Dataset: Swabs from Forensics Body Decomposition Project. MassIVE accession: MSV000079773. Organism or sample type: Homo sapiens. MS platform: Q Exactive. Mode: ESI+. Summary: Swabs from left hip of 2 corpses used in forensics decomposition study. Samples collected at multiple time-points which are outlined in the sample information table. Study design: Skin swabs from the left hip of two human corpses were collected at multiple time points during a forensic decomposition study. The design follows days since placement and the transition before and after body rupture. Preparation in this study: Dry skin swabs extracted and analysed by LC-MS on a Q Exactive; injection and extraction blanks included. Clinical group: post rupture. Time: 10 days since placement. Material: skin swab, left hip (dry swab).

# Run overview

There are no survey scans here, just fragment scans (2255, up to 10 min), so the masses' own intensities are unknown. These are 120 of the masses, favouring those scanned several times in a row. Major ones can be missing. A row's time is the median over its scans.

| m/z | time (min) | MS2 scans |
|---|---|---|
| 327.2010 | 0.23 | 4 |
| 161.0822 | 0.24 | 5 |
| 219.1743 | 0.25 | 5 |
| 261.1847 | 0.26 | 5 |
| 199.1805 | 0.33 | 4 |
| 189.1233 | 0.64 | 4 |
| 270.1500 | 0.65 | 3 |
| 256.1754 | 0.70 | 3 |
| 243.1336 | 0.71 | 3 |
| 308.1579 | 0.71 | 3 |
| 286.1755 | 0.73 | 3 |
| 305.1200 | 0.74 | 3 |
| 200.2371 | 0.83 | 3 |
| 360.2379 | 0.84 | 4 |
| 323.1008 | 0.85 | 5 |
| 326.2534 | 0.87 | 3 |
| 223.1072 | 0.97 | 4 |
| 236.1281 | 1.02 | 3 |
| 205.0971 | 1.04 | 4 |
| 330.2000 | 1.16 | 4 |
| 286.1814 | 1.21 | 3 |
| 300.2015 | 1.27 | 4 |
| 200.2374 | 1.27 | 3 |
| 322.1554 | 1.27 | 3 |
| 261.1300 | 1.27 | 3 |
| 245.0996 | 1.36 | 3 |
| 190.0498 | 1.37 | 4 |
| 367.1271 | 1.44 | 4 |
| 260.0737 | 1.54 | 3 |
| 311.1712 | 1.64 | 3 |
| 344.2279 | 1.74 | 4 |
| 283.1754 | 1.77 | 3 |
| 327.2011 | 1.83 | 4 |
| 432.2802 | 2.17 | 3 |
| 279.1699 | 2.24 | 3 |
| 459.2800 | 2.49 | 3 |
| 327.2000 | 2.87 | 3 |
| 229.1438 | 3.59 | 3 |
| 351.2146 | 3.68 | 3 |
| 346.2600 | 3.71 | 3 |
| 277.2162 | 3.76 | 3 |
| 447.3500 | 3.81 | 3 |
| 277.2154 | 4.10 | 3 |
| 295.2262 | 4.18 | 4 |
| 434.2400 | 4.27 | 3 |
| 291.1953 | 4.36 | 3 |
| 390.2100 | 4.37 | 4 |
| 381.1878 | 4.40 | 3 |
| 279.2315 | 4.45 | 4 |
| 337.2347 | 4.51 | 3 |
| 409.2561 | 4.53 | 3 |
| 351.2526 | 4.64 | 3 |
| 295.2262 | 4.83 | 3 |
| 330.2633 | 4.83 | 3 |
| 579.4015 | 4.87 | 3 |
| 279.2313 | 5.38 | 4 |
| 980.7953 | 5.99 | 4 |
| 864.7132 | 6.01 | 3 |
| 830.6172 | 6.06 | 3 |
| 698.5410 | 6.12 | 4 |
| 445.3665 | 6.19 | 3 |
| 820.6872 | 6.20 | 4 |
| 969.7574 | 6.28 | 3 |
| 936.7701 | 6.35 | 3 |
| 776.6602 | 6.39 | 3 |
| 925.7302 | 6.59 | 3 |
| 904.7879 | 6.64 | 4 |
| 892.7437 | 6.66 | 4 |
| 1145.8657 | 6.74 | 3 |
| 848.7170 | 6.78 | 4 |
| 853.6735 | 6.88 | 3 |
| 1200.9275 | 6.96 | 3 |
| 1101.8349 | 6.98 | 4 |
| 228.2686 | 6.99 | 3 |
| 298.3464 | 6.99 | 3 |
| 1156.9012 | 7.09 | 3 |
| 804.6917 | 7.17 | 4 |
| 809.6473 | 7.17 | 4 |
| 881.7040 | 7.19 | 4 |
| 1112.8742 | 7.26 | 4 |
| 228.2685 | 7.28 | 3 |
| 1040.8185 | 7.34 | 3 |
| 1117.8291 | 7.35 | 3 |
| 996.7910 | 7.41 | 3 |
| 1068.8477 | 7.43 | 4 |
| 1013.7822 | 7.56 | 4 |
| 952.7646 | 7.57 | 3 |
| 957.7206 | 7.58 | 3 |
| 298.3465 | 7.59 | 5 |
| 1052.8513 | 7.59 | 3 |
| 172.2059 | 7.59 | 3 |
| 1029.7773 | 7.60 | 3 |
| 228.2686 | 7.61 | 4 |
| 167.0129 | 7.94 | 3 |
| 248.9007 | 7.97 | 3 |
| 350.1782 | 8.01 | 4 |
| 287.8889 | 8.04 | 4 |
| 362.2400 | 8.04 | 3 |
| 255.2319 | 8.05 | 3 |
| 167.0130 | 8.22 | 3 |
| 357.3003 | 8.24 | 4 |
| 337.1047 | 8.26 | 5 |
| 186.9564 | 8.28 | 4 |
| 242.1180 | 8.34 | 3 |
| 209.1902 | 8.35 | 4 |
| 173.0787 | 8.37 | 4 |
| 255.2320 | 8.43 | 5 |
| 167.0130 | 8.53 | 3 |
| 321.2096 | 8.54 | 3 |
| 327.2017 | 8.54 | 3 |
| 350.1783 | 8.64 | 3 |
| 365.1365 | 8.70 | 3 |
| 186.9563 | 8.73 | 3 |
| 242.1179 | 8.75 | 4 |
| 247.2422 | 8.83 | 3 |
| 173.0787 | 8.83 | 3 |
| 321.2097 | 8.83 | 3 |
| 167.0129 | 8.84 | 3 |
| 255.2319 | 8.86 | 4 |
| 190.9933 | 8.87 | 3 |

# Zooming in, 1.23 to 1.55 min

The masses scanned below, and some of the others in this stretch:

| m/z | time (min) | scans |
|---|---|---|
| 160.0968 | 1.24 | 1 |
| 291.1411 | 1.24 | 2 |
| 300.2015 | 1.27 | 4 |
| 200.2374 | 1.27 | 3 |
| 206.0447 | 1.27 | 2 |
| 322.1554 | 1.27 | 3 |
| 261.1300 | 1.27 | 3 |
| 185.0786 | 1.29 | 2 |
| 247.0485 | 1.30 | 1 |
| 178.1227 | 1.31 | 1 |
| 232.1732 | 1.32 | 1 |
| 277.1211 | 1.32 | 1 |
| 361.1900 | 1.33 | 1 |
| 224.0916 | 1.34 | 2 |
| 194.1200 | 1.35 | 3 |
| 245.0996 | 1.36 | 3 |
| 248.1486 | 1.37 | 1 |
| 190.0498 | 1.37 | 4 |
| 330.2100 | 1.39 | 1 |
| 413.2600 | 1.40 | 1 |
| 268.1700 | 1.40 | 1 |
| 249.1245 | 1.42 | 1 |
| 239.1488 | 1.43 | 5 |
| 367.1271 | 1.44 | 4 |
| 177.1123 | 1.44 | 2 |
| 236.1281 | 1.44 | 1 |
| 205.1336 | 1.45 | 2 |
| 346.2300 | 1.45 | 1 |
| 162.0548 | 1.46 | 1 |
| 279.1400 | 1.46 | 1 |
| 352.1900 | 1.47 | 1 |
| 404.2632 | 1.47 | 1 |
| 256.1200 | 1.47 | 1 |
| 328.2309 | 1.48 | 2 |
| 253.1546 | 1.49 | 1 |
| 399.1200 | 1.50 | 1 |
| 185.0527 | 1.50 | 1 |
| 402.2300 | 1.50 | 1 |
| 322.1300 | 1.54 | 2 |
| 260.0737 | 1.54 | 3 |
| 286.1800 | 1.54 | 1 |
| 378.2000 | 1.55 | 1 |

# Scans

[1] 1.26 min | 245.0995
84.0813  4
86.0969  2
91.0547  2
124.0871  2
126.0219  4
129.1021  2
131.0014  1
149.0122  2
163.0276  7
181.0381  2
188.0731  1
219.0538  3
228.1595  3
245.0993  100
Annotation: Fragments with one fitting formula: 91.0547 C7H7+, 86.0969 C5H12N+, 84.0813 C5H10N+. No formula scored well. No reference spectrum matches.

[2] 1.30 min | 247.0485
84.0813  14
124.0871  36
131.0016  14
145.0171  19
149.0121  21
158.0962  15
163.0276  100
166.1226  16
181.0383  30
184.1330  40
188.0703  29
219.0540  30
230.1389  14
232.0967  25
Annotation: Mass differences fit CO to 219.0540. Fragments with one fitting formula: 84.0813 C5H10N+. No formula scored well. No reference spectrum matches.

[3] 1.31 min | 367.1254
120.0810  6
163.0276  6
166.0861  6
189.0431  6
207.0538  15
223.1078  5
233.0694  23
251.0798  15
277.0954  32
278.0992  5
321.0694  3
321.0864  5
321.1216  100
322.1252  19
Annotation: Mass differences fit CH2O2 to 321.1216. Fragments with one fitting formula: 120.0810 C8H10N+. Tentative formulas, best first: C13H24N2O8P+ 0.17. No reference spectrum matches.

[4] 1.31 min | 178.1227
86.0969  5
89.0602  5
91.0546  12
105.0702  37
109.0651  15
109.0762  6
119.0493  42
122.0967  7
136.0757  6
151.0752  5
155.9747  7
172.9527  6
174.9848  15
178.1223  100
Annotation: Ion C11H16NO+, likely [M+H]+ of C11H15NO; structure open. Confidence 0.79.
Peaks: 178.1223 = precursor; 136.0757 = C8H10NO+ (C3H6 lost); 122.0967 = C8H12N+ (C3H4O lost); 119.0493 = C8H7O+ (C3H9N lost); 109.0651 = C7H9O+ (C4H7N lost); 105.0702 = C8H9+ (C3H7NO lost); 91.0546 = C7H7+ (C4H9NO lost); 86.0969 = C5H12N+ (C6H4O lost)

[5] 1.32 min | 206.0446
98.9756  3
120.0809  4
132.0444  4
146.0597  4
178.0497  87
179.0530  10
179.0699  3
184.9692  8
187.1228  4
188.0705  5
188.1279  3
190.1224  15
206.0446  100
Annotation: Tentatively xanthurenic acid, O=C(O)c1cc(O)c2cccc(O)c2n1 (C10H7NO4, [M+H]+). Confidence 0.56. Likely class: Quinolines and derivatives.
Peaks: 206.0446 = precursor; 178.0497 = C9H8NO3+ (CO lost); 132.0444 = C8H6NO+ (C2H2O3 lost)
Structure candidates for C10H7NO4 [M+H]+, most likely first: xanthurenic acid, O=C(O)c1cc(O)c2cccc(O)c2n1, p=0.56; something else, p=0.44

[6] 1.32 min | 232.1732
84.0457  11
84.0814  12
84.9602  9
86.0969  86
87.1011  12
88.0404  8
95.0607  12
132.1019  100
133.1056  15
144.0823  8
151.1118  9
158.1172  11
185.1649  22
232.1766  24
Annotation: Ion C11H23N2O3+, likely [M+H]+ of C11H22N2O3; structure open. The selected precursor is its M+1 isotope peak. Confidence 0.91.

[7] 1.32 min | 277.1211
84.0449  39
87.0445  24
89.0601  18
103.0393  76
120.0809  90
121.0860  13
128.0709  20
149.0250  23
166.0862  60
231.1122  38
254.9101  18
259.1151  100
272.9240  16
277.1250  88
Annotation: Fragments with one fitting formula: 120.0809 C8H10N+, 103.0393 C4H7O3+, 89.0601 C4H9O2+, 87.0445 C4H7O2+, 84.0449 C4H6NO+. No formula scored well. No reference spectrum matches.

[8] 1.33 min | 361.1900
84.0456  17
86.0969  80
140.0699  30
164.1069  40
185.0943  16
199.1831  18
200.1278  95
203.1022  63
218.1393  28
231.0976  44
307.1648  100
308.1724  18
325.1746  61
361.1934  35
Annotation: Fragments with one fitting formula: 86.0969 C5H12N+. No formula scored well. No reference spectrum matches.

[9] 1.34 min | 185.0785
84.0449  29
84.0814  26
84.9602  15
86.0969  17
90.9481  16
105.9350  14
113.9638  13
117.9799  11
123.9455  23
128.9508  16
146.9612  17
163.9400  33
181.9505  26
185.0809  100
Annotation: No formula scored well. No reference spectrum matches.

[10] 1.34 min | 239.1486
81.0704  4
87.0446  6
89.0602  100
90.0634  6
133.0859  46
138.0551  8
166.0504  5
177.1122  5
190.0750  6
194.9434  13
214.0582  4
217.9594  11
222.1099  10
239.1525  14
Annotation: [M+H]+ of C10H22O6; a weak lead is pentaethylene glycol, OCCOCCOCCOCCOCCO or something close to it. Confidence 0.68.
Peaks: 177.1122 = C8H17O4+ (C2H6O2 lost); 89.0602 = C4H9O2+; 87.0446 = C4H7O2+; 81.0704 = C6H9+
Structure candidates for C10H22O6 [M+H]+, most likely first: pentaethylene glycol, OCCOCCOCCOCCOCCO, p=0.45; something else, p=0.55

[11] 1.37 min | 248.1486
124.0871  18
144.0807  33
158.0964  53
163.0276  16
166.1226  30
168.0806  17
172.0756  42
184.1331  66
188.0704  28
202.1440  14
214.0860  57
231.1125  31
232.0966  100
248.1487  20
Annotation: Best ion formula, uncertain: C11H22NO5+. Much of the strong signal is not assigned to this ion.

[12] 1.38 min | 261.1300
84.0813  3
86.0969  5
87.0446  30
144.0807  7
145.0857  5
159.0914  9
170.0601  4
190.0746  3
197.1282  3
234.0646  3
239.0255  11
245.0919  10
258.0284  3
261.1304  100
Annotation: No formula scored well. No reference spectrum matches.

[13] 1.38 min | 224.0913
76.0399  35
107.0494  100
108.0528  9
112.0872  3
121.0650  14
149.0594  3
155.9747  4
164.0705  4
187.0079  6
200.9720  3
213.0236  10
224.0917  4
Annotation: Tentatively 2-[3-(4-hydroxyphenyl)propanoylamino]acetic acid, O=C(O)CNC(=O)CCc1ccc(O)cc1 (C11H13NO4, [M+H]+). Confidence 0.53.
Peaks: 224.0917 = precursor; 164.0705 = C9H10NO2+ (C2H4O2 lost); 121.0650 = C8H9O+; 107.0494 = C7H7O+; 76.0399 = C2H6NO2+
Structure candidates for C11H13NO4 [M+H]+, most likely first: 2-[3-(4-hydroxyphenyl)propanoylamino]acetic acid, O=C(O)CNC(=O)CCc1ccc(O)cc1, p=0.53; something else, p=0.47

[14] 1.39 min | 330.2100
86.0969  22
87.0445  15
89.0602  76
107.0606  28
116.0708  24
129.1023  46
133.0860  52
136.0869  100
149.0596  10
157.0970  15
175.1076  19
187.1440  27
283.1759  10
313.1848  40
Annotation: Mass differences fit NH3 to 313.1848. Fragments with one fitting formula: 116.0708 C5H10NO2+, 107.0606 C6H7N2+, 89.0602 C4H9O2+, 87.0445 C4H7O2+, 86.0969 C5H12N+. No formula scored well. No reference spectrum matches.

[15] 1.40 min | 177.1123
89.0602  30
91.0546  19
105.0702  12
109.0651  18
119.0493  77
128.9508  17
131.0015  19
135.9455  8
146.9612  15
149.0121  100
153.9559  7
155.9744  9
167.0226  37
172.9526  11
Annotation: Ion C8H17O4+, likely [M+H]+ of C8H16O4; structure open. Much of the strong signal is not assigned to this ion.

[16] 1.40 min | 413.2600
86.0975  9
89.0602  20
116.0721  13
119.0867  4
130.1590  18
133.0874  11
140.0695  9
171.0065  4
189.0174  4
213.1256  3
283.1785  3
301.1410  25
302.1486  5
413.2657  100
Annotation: Fragments with one fitting formula: 130.1590 C8H20N+, 119.0867 C9H11+, 89.0602 C4H9O2+, 86.0975 C5H12N+. No formula scored well. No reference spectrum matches.

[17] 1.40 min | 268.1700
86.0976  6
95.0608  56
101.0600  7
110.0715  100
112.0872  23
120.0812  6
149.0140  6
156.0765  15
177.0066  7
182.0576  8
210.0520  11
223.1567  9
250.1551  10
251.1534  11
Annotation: Fragments with one fitting formula: 120.0812 C8H10N+. No formula scored well. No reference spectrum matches.

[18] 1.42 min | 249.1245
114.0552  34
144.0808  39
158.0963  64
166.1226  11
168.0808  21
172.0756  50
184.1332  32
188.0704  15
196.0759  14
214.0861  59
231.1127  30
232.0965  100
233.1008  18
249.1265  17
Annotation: Ion C13H17N2O3+, likely [M+H]+ of C13H16N2O3; structure open. Confidence 0.77.
Peaks: 249.1265 = precursor; 232.0965 = C13H14NO3+ (NH3 lost); 231.1127 = C13H15N2O2+ (H2O lost); 214.0861 = C13H12NO2+ (H2O + NH3 lost); 196.0759 = C13H10NO+ (2 H2O + NH3 lost); 188.0704 = C11H10NO2+ (C2H7NO lost); 172.0756 = C11H10NO+ (C2H7NO2 lost); 168.0808 = C12H10N+; 166.1226 = C10H16NO+ (C3HNO2 lost); 158.0963 = C11H12N+ (C2H5NO3 lost); 144.0808 = C10H10N+; 114.0552 = C5H8NO2+
Structure candidates for C13H16N2O3 [M+H]+, most likely first: 2-amino-3-[2-(2-hydroxyethyl)-1H-indol-3-yl]propanoic acid, NC(Cc1c(CCO)[nH]c2ccccc12)C(=O)O, p=0.19; NC(CC12OCCC1Nc1ccccc12)C(=O)O, p=0.03; NC(CC12CCOC1Nc1ccccc12)C(=O)O, p=0.03; something else, p=0.75

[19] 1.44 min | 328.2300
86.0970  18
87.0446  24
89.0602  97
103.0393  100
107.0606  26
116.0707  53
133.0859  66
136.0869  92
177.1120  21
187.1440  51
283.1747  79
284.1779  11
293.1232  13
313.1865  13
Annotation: Fragments with one fitting formula: 116.0707 C5H10NO2+, 107.0606 C6H7N2+, 103.0393 C4H7O3+, 89.0602 C4H9O2+, 87.0446 C4H7O2+, 86.0970 C5H12N+. No formula scored well. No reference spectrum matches.

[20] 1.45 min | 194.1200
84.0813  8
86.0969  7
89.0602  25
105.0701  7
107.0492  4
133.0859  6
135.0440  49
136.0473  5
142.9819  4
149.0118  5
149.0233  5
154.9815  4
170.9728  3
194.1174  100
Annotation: Ion C11H16NO2+, likely [M+H]+ of C11H15NO2; structure open. Confidence 0.85.
Peaks: 194.1174 = precursor; 135.0440 = C8H7O2+ (C3H9N lost); 107.0492 = C7H7O+ (C4H9NO lost); 105.0701 = C8H9+ (C3H7NO2 lost); 86.0969 = C5H12N+; 84.0813 = C5H10N+

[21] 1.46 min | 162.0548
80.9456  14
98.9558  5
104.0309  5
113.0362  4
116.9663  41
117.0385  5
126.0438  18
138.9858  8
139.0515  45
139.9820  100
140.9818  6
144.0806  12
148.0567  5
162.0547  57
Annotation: Best ion formula, uncertain: C9H8NO2+. Possibly formed in the source. Much of the strong signal is not assigned to this ion.

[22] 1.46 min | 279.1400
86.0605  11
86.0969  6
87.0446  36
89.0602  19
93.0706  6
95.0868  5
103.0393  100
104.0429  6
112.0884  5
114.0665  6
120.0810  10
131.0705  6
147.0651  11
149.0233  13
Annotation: Fragments with one fitting formula: 93.0706 C7H9+, 89.0602 C4H9O2+, 87.0446 C4H7O2+. No formula scored well. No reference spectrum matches.

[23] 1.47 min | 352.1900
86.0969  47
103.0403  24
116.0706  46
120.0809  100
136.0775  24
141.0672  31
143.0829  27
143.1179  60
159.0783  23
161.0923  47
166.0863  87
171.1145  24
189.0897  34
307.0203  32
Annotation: Fragments with one fitting formula: 161.0923 C6H13N2O3+, 120.0809 C8H10N+, 116.0706 C5H10NO2+, 86.0969 C5H12N+. No formula scored well. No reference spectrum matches.

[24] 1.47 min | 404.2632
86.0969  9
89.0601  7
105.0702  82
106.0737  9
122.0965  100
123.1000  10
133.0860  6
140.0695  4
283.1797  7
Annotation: Fragments with one fitting formula: 122.0965 C8H12N+, 105.0702 C8H9+, 89.0601 C4H9O2+, 86.0969 C5H12N+. No formula scored well. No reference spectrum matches.

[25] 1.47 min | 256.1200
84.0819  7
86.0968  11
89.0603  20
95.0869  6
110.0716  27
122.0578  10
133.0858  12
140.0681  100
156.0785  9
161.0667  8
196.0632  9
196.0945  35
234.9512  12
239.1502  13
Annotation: Fragments with one fitting formula: 89.0603 C4H9O2+, 86.0968 C5H12N+. No formula scored well. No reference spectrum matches.

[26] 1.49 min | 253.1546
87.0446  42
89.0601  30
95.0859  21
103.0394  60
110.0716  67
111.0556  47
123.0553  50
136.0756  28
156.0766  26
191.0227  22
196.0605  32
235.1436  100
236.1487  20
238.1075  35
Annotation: Best ion formula, uncertain: C13H21N2O3+. Confidence 0.86.
Peaks: 235.1436 = C13H19N2O2+ (H2O lost); 136.0756 = C8H10NO+; 123.0553 = C6H7N2O+; 111.0556 = C5H7N2O+; 103.0394 = C4H7O3+; 95.0859 = C7H11+; 87.0446 = C4H7O2+

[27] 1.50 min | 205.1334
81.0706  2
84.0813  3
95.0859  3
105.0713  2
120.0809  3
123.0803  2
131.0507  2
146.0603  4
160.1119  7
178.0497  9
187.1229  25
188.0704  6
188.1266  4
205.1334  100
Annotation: Best ion formula, uncertain: C12H17N2O+. This scan alone may not settle the call. Confidence 0.82.
Peaks: 205.1334 = precursor; 187.1229 = C12H15N2+ (H2O lost); 160.1119 = C11H14N+ (CH3NO lost); 146.0603 = C9H8NO+ (C3H9N lost); 123.0803 = C8H11O+ (C4H6N2 lost); 120.0809 = C8H10N+ (C4H7NO lost); 95.0859 = C7H11+; 84.0813 = C5H10N+; 81.0706 = C6H9+

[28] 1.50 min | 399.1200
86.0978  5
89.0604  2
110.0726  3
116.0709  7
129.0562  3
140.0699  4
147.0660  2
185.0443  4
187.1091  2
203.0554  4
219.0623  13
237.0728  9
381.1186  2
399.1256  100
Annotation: Fragments with one fitting formula: 116.0709 C5H10NO2+, 89.0604 C4H9O2+. No formula scored well. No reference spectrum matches.

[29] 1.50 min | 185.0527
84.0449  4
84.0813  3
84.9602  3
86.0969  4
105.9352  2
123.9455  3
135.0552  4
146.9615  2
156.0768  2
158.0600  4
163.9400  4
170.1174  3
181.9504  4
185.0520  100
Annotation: Fragments with one fitting formula: 84.0449 C4H6NO+. No formula scored well. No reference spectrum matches.

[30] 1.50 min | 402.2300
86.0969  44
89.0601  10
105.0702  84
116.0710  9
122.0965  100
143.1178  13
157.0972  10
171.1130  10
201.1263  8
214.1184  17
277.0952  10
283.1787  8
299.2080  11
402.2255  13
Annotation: Fragments with one fitting formula: 122.0965 C8H12N+, 116.0710 C5H10NO2+, 105.0702 C8H9+, 89.0601 C4H9O2+, 86.0969 C5H12N+. No formula scored well. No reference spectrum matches.

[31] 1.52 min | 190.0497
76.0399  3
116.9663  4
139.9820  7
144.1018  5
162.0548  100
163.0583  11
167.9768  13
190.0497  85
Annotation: Likely Kynurenic acid, O=C(O)c1cc(=O)c2ccccc2[nH]1 (C10H7NO3, [M+H]+). Confidence 0.77.
Peaks: 190.0497 = precursor; 162.0548 = C9H8NO2+ (CO lost)
Structure candidates for C10H7NO3 [M+H]+, most likely first: Kynurenic acid, O=C(O)c1cc(=O)c2ccccc2[nH]1, p=0.77; something else, p=0.23

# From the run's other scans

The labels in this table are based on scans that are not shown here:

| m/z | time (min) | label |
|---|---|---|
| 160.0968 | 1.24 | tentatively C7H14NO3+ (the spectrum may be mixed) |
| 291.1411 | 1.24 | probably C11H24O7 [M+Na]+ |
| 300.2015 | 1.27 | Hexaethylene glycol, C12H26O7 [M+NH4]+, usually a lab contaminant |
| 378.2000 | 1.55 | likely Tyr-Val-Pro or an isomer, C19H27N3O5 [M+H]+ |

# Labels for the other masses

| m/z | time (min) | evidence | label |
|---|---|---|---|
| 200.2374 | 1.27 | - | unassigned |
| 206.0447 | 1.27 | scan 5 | tentatively xanthurenic acid, C10H7NO4 [M+H]+ |
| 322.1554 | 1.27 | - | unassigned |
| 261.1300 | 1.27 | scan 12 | unassigned |
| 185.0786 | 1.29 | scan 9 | unassigned |
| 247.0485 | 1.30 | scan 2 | unassigned |
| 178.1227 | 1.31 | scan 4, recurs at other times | probably C11H15NO [M+H]+ (perhaps background, or a peak's tail) |
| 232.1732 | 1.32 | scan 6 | perhaps an isotope peak of C11H23N2O3+ |
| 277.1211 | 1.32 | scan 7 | unassigned |
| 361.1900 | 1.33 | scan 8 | unassigned |
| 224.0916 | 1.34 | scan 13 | tentatively 2-[3-(4-hydroxyphenyl)propanoylamino]acetic acid, C11H13NO4 [M+H]+ |
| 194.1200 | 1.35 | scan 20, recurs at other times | probably C11H15NO2 [M+H]+ (perhaps background, or a peak's tail) |
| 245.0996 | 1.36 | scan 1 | unassigned |
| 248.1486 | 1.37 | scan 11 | tentatively C11H22NO5+ (the spectrum may be mixed) |
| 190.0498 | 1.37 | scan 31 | likely Kynurenic acid, C10H7NO3 [M+H]+ |
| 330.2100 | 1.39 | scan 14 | unassigned |
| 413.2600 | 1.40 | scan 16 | unassigned |
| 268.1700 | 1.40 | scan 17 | unassigned |
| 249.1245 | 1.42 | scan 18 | probably C13H16N2O3 [M+H]+ |
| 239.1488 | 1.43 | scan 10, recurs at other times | tentatively pentaethylene glycol or an isomer, C10H22O6 [M+H]+, usually a lab contaminant (perhaps background, or a peak's tail) |
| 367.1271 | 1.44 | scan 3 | unassigned |
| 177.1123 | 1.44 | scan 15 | probably C8H16O4 [M+H]+ (the spectrum may be mixed) |
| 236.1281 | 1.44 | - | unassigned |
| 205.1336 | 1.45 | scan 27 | tentatively C12H17N2O+ |
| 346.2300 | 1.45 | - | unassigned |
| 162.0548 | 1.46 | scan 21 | tentatively C9H8NO2+ (the spectrum may be mixed) |
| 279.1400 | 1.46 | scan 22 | unassigned |
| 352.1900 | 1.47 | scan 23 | unassigned |
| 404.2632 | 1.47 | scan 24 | unassigned |
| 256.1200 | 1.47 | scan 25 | unassigned |
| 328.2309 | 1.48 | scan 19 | unassigned |
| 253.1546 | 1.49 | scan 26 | tentatively C13H21N2O3+ |
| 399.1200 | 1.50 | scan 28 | unassigned |
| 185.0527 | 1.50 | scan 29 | unassigned |
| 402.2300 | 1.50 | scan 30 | unassigned |
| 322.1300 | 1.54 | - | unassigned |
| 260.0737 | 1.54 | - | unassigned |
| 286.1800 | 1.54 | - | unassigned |